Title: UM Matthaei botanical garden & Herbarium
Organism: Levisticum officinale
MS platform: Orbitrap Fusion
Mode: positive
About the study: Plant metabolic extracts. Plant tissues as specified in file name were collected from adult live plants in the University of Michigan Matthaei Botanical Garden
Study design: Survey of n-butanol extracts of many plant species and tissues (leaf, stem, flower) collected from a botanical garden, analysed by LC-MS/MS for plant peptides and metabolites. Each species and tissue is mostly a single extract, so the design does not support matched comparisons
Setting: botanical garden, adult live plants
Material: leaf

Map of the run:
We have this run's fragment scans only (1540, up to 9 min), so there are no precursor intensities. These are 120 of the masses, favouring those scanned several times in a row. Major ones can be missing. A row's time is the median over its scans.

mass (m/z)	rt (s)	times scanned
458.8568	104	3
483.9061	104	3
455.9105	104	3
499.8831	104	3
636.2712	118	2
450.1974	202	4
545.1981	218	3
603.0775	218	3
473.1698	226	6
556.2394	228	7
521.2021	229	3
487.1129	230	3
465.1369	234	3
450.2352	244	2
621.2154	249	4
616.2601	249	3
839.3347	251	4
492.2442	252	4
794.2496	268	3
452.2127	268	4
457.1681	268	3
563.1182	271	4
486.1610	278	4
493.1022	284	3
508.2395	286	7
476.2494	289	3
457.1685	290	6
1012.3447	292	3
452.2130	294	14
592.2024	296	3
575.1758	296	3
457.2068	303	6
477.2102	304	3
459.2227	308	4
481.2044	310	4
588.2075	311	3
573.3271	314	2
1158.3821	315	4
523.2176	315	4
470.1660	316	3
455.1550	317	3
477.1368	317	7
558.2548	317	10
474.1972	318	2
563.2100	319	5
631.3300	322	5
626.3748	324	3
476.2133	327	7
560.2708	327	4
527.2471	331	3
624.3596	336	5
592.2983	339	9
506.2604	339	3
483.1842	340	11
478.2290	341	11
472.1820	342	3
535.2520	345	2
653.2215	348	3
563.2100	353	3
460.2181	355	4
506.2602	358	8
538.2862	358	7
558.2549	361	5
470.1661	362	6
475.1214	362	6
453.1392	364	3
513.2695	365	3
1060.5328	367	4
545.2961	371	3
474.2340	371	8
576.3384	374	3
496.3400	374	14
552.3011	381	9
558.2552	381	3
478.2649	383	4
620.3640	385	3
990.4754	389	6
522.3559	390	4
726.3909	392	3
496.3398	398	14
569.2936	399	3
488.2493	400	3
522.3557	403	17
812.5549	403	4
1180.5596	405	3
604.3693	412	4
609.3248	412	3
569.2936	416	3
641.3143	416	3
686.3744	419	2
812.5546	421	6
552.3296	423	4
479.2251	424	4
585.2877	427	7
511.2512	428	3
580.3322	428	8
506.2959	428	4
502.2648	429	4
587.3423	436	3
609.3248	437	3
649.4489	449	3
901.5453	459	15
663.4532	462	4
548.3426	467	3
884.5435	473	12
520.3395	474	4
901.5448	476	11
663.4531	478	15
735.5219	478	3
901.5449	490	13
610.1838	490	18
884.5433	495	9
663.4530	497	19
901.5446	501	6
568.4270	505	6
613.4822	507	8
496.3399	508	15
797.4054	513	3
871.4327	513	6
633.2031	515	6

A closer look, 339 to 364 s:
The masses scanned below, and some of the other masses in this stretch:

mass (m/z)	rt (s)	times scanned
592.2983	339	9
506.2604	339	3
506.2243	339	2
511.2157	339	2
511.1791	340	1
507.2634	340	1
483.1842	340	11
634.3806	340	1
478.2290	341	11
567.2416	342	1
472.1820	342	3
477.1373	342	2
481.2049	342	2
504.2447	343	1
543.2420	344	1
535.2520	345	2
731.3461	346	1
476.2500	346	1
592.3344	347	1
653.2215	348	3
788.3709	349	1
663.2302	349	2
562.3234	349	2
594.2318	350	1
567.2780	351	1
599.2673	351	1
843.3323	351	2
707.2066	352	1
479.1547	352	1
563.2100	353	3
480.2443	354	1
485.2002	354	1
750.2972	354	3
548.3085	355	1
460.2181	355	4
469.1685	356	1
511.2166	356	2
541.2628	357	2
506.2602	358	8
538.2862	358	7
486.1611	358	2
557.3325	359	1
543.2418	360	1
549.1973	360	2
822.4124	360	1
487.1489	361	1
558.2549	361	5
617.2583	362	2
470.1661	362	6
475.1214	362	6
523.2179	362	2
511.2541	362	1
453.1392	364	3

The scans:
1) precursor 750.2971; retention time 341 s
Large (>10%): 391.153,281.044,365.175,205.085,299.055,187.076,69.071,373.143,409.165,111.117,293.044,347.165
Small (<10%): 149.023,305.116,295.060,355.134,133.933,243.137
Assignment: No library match. Tentative formulas, best first: C36H48NO16+, score 0.51. Top candidate: [M+NH4]+ of C36H44O16. By mass alone: 111.117 C8H15+.

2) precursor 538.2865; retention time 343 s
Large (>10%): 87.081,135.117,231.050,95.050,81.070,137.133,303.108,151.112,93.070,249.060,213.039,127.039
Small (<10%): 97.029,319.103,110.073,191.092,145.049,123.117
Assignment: Likely formula C24H40O12 ([M+NH4]+, ion C24H44NO12+).

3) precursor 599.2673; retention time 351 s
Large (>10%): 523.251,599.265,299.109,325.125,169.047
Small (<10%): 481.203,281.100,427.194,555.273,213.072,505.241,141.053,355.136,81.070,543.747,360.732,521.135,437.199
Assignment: Best ion formula, uncertain: C27H44NaO13+.

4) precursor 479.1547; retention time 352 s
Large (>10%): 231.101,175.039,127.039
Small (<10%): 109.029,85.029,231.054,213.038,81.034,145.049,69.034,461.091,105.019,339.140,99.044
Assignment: The ion is C23H27O11+.

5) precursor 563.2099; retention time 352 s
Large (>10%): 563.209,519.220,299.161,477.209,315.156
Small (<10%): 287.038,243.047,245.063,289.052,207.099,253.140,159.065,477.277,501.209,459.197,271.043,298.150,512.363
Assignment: Likely formula C26H36O12 ([M+Na]+, ion C26H36NaO12+).

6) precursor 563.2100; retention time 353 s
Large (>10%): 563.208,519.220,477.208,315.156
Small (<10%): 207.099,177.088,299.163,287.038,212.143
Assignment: Likely formula C26H36O12 ([M+Na]+, ion C26H36NaO12+).

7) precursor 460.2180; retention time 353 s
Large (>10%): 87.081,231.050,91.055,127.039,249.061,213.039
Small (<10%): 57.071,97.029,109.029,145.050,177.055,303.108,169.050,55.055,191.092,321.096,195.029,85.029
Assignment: Likely formula C21H30O10 ([M+NH4]+, ion C21H34NO10+).

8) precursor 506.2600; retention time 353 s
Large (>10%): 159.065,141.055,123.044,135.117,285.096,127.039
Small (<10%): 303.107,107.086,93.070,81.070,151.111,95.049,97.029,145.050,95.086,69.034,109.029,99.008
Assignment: Likely formula C23H36O11 ([M+NH4]+, ion C23H40NO11+).

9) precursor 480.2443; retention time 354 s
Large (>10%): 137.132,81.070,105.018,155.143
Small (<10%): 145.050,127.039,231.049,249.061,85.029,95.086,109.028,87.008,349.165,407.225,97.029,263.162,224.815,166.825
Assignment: Likely formula C21H34O11 ([M+NH4]+, ion C21H38NO11+).

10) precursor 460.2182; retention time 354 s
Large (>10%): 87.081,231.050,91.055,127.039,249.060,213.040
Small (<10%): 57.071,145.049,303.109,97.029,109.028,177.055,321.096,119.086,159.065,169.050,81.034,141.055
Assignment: Likely formula C21H30O10 ([M+NH4]+, ion C21H34NO10+).

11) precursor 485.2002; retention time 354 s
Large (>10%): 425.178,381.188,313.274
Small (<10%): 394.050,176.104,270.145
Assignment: Comes out with scan 9, and the two masses fit one molecule, C21H34O11, as [M+NH4]+ there and [M+Na]+ here. So this ion is probably C21H34NaO11+.

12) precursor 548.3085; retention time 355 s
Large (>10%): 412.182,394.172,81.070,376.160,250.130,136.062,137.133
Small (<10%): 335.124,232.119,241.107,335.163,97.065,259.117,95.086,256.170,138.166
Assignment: Best ion formula, uncertain: C26H46NO11+. A better scan would help confirm this.

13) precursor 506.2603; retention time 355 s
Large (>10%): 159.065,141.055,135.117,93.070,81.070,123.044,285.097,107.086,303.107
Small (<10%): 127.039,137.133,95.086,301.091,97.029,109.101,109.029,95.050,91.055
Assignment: Likely formula C23H36O11 ([M+NH4]+, ion C23H40NO11+).

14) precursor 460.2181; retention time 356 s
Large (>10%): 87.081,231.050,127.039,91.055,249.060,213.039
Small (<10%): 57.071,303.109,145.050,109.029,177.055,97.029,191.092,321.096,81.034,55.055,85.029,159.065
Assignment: Likely formula C21H30O10 ([M+NH4]+, ion C21H34NO10+).

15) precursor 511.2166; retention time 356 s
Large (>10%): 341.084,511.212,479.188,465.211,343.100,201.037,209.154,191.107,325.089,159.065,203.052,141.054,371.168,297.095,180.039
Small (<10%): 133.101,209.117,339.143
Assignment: Comes out with scan 8, and together they fit one molecule, C23H36O11, as [M+NH4]+ there and [M+Na]+ here. Going by this scan only: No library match. No confident formula. Losses from the precursor: CH2O2 to 465.211. By mass alone: 133.101 C10H13+.

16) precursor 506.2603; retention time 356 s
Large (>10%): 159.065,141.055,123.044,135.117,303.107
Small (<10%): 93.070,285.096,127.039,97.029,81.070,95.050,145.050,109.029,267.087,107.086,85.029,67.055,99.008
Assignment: Likely formula C23H36O11 ([M+NH4]+, ion C23H40NO11+).

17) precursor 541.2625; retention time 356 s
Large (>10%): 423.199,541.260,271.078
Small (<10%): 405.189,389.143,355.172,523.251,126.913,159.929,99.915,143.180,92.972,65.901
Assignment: Best ion formula, uncertain: C27H41O11+. A better scan would help confirm this.

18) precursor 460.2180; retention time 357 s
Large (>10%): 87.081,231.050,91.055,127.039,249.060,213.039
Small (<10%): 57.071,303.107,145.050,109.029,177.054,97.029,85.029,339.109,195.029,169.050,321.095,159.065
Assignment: Likely formula C21H30O10 ([M+NH4]+, ion C21H34NO10+).

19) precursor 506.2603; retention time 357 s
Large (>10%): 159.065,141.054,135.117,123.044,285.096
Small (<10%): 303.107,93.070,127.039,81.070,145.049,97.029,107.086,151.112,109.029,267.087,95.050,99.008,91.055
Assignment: Likely formula C23H36O11 ([M+NH4]+, ion C23H40NO11+).

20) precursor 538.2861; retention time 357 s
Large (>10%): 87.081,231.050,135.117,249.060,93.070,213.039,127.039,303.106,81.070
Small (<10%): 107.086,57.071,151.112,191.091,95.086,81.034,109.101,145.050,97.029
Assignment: Likely formula C24H40O12 ([M+NH4]+, ion C24H44NO12+).

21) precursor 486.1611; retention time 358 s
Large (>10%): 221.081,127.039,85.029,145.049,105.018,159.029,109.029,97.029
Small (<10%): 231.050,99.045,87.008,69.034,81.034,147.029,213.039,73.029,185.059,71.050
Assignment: Likely formula C21H24O12 ([M+NH4]+, ion C21H28NO12+).

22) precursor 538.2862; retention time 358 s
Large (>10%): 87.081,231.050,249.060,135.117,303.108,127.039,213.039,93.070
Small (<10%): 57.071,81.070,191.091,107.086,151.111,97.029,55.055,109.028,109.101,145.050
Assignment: Likely formula C24H40O12 ([M+NH4]+, ion C24H44NO12+).

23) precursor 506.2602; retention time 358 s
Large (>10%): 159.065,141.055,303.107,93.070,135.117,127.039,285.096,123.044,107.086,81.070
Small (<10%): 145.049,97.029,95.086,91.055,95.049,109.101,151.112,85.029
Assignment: Likely formula C23H36O11 ([M+NH4]+, ion C23H40NO11+).

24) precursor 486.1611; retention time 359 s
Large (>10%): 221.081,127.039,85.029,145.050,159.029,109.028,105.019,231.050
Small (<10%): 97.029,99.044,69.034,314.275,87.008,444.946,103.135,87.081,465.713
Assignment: Likely formula C21H24O12 ([M+NH4]+, ion C21H28NO12+).

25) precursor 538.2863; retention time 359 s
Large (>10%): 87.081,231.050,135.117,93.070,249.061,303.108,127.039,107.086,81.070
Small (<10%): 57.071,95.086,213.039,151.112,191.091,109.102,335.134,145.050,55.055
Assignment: Likely formula C24H40O12 ([M+NH4]+, ion C24H44NO12+).

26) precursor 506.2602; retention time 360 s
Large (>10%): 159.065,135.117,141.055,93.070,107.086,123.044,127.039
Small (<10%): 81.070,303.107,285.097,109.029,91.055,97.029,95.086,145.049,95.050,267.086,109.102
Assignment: Likely formula C23H36O11 ([M+NH4]+, ion C23H40NO11+).

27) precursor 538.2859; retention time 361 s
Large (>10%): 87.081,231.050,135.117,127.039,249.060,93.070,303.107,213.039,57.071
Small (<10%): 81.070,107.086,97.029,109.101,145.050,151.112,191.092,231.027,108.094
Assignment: Likely formula C24H40O12 ([M+NH4]+, ion C24H44NO12+).

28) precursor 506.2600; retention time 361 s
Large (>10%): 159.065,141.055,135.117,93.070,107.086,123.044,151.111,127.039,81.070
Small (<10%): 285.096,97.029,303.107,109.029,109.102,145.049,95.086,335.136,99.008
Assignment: Likely formula C23H36O11 ([M+NH4]+, ion C23H40NO11+).

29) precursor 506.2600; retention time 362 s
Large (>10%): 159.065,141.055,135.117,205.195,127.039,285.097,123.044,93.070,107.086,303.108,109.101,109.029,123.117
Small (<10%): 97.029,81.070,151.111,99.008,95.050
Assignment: Likely formula C23H36O11 ([M+NH4]+, ion C23H40NO11+).

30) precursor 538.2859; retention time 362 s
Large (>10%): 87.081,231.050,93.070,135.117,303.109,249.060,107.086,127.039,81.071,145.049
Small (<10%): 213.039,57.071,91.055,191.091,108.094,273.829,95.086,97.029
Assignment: Likely formula C24H40O12 ([M+NH4]+, ion C24H44NO12+).

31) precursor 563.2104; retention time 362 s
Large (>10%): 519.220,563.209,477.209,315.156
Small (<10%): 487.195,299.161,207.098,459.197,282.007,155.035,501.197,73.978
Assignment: Likely formula C26H36O12 ([M+Na]+, ion C26H36NaO12+).

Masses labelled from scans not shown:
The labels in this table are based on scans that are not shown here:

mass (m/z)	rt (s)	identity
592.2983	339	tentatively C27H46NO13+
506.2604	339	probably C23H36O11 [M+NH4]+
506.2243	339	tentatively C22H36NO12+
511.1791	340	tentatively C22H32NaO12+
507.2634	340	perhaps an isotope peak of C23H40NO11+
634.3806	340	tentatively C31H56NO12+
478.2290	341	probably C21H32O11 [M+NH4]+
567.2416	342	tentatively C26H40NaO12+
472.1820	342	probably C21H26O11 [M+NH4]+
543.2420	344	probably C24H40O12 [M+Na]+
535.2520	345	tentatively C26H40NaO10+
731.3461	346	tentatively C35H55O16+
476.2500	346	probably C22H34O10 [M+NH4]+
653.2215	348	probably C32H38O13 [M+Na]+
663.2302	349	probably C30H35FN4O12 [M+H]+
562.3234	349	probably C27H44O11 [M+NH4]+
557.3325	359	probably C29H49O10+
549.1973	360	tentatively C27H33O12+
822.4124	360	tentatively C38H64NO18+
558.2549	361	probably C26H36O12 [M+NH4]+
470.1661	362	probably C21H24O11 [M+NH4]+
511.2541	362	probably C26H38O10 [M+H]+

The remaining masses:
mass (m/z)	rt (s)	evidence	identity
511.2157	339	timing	probably [M+Na]+ of the molecule that gives 506.2604 (C23H36O11)
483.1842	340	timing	probably [M+Na]+ of the molecule that gives 478.2290 (C21H32O11)
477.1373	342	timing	probably [M+Na]+ of the molecule that gives 472.1820 (C21H26O11)
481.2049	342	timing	probably [M+Na]+ of the molecule that gives 476.2500 (C22H34O10)
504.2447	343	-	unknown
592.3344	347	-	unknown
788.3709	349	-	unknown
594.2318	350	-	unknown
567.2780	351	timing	probably [M+Na]+ of the molecule that gives 562.3234 (C27H44O11)
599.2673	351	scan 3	tentatively C27H44NaO13+
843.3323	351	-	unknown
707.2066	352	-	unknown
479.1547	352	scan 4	C23H27O11+
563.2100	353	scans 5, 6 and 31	probably C26H36O12 [M+Na]+
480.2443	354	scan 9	probably C21H34O11 [M+NH4]+
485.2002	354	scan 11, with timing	probably [M+Na]+ of the molecule that gives 480.2443 (C21H34O11)
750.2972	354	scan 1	unknown
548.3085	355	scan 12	tentatively C26H46NO11+
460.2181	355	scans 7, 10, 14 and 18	probably C21H30O10 [M+NH4]+
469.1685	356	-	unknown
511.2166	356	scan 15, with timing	probably [M+Na]+ of the molecule that gives 506.2602 (C23H36O11)
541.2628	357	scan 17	tentatively C27H41O11+
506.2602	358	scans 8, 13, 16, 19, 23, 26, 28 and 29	probably C23H36O11 [M+NH4]+
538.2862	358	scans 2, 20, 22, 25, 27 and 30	probably C24H40O12 [M+NH4]+
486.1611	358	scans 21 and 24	probably C21H24O12 [M+NH4]+
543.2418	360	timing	probably [M+Na]+ of the molecule that gives 538.2862 (C24H40O12)
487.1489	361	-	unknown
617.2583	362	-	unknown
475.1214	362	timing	probably [M+Na]+ of the molecule that gives 470.1661 (C21H24O11)
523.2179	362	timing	probably [M+H-H2O]+ of the molecule that gives 558.2549 (C26H36O12)
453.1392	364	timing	probably [M+H]+ of the molecule that gives 470.1661 (C21H24O11)

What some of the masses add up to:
- At 339 s, 2 masses probably come from one molecule, C23H36O11: 506.2604 [M+NH4]+ and 511.2157 [M+Na]+.
- At 341 s, 2 masses probably come from one molecule, C21H32O11: 478.2290 [M+NH4]+ and 483.1842 [M+Na]+.
- At 342 s, 2 masses probably come from one molecule, C21H26O11: 472.1820 [M+NH4]+ and 477.1373 [M+Na]+.
- At 346 s, 2 masses probably come from one molecule, C22H34O10: 476.2500 [M+NH4]+ and 481.2049 [M+Na]+.
- At 349 s, 2 masses probably come from one molecule, C27H44O11: 562.3234 [M+NH4]+ and 567.2780 [M+Na]+.
- At 354 s, 2 masses probably come from one molecule, C21H34O11: 480.2443 [M+NH4]+ and 485.2002 [M+Na]+.
- At 358 s, 2 masses probably come from one molecule, C23H36O11: 506.2602 [M+NH4]+ and 511.2166 [M+Na]+.
- At 358 s, 2 masses probably come from one molecule, C24H40O12: 538.2862 [M+NH4]+ and 543.2418 [M+Na]+.
- At 361 s, 2 masses probably come from one molecule, C26H36O12: 558.2549 [M+NH4]+ and 523.2179 [M+H-H2O]+.
- At 362 s, 3 masses probably come from one molecule, C21H24O11: 470.1661 [M+NH4]+, 453.1392 [M+H]+ and 475.1214 [M+Na]+.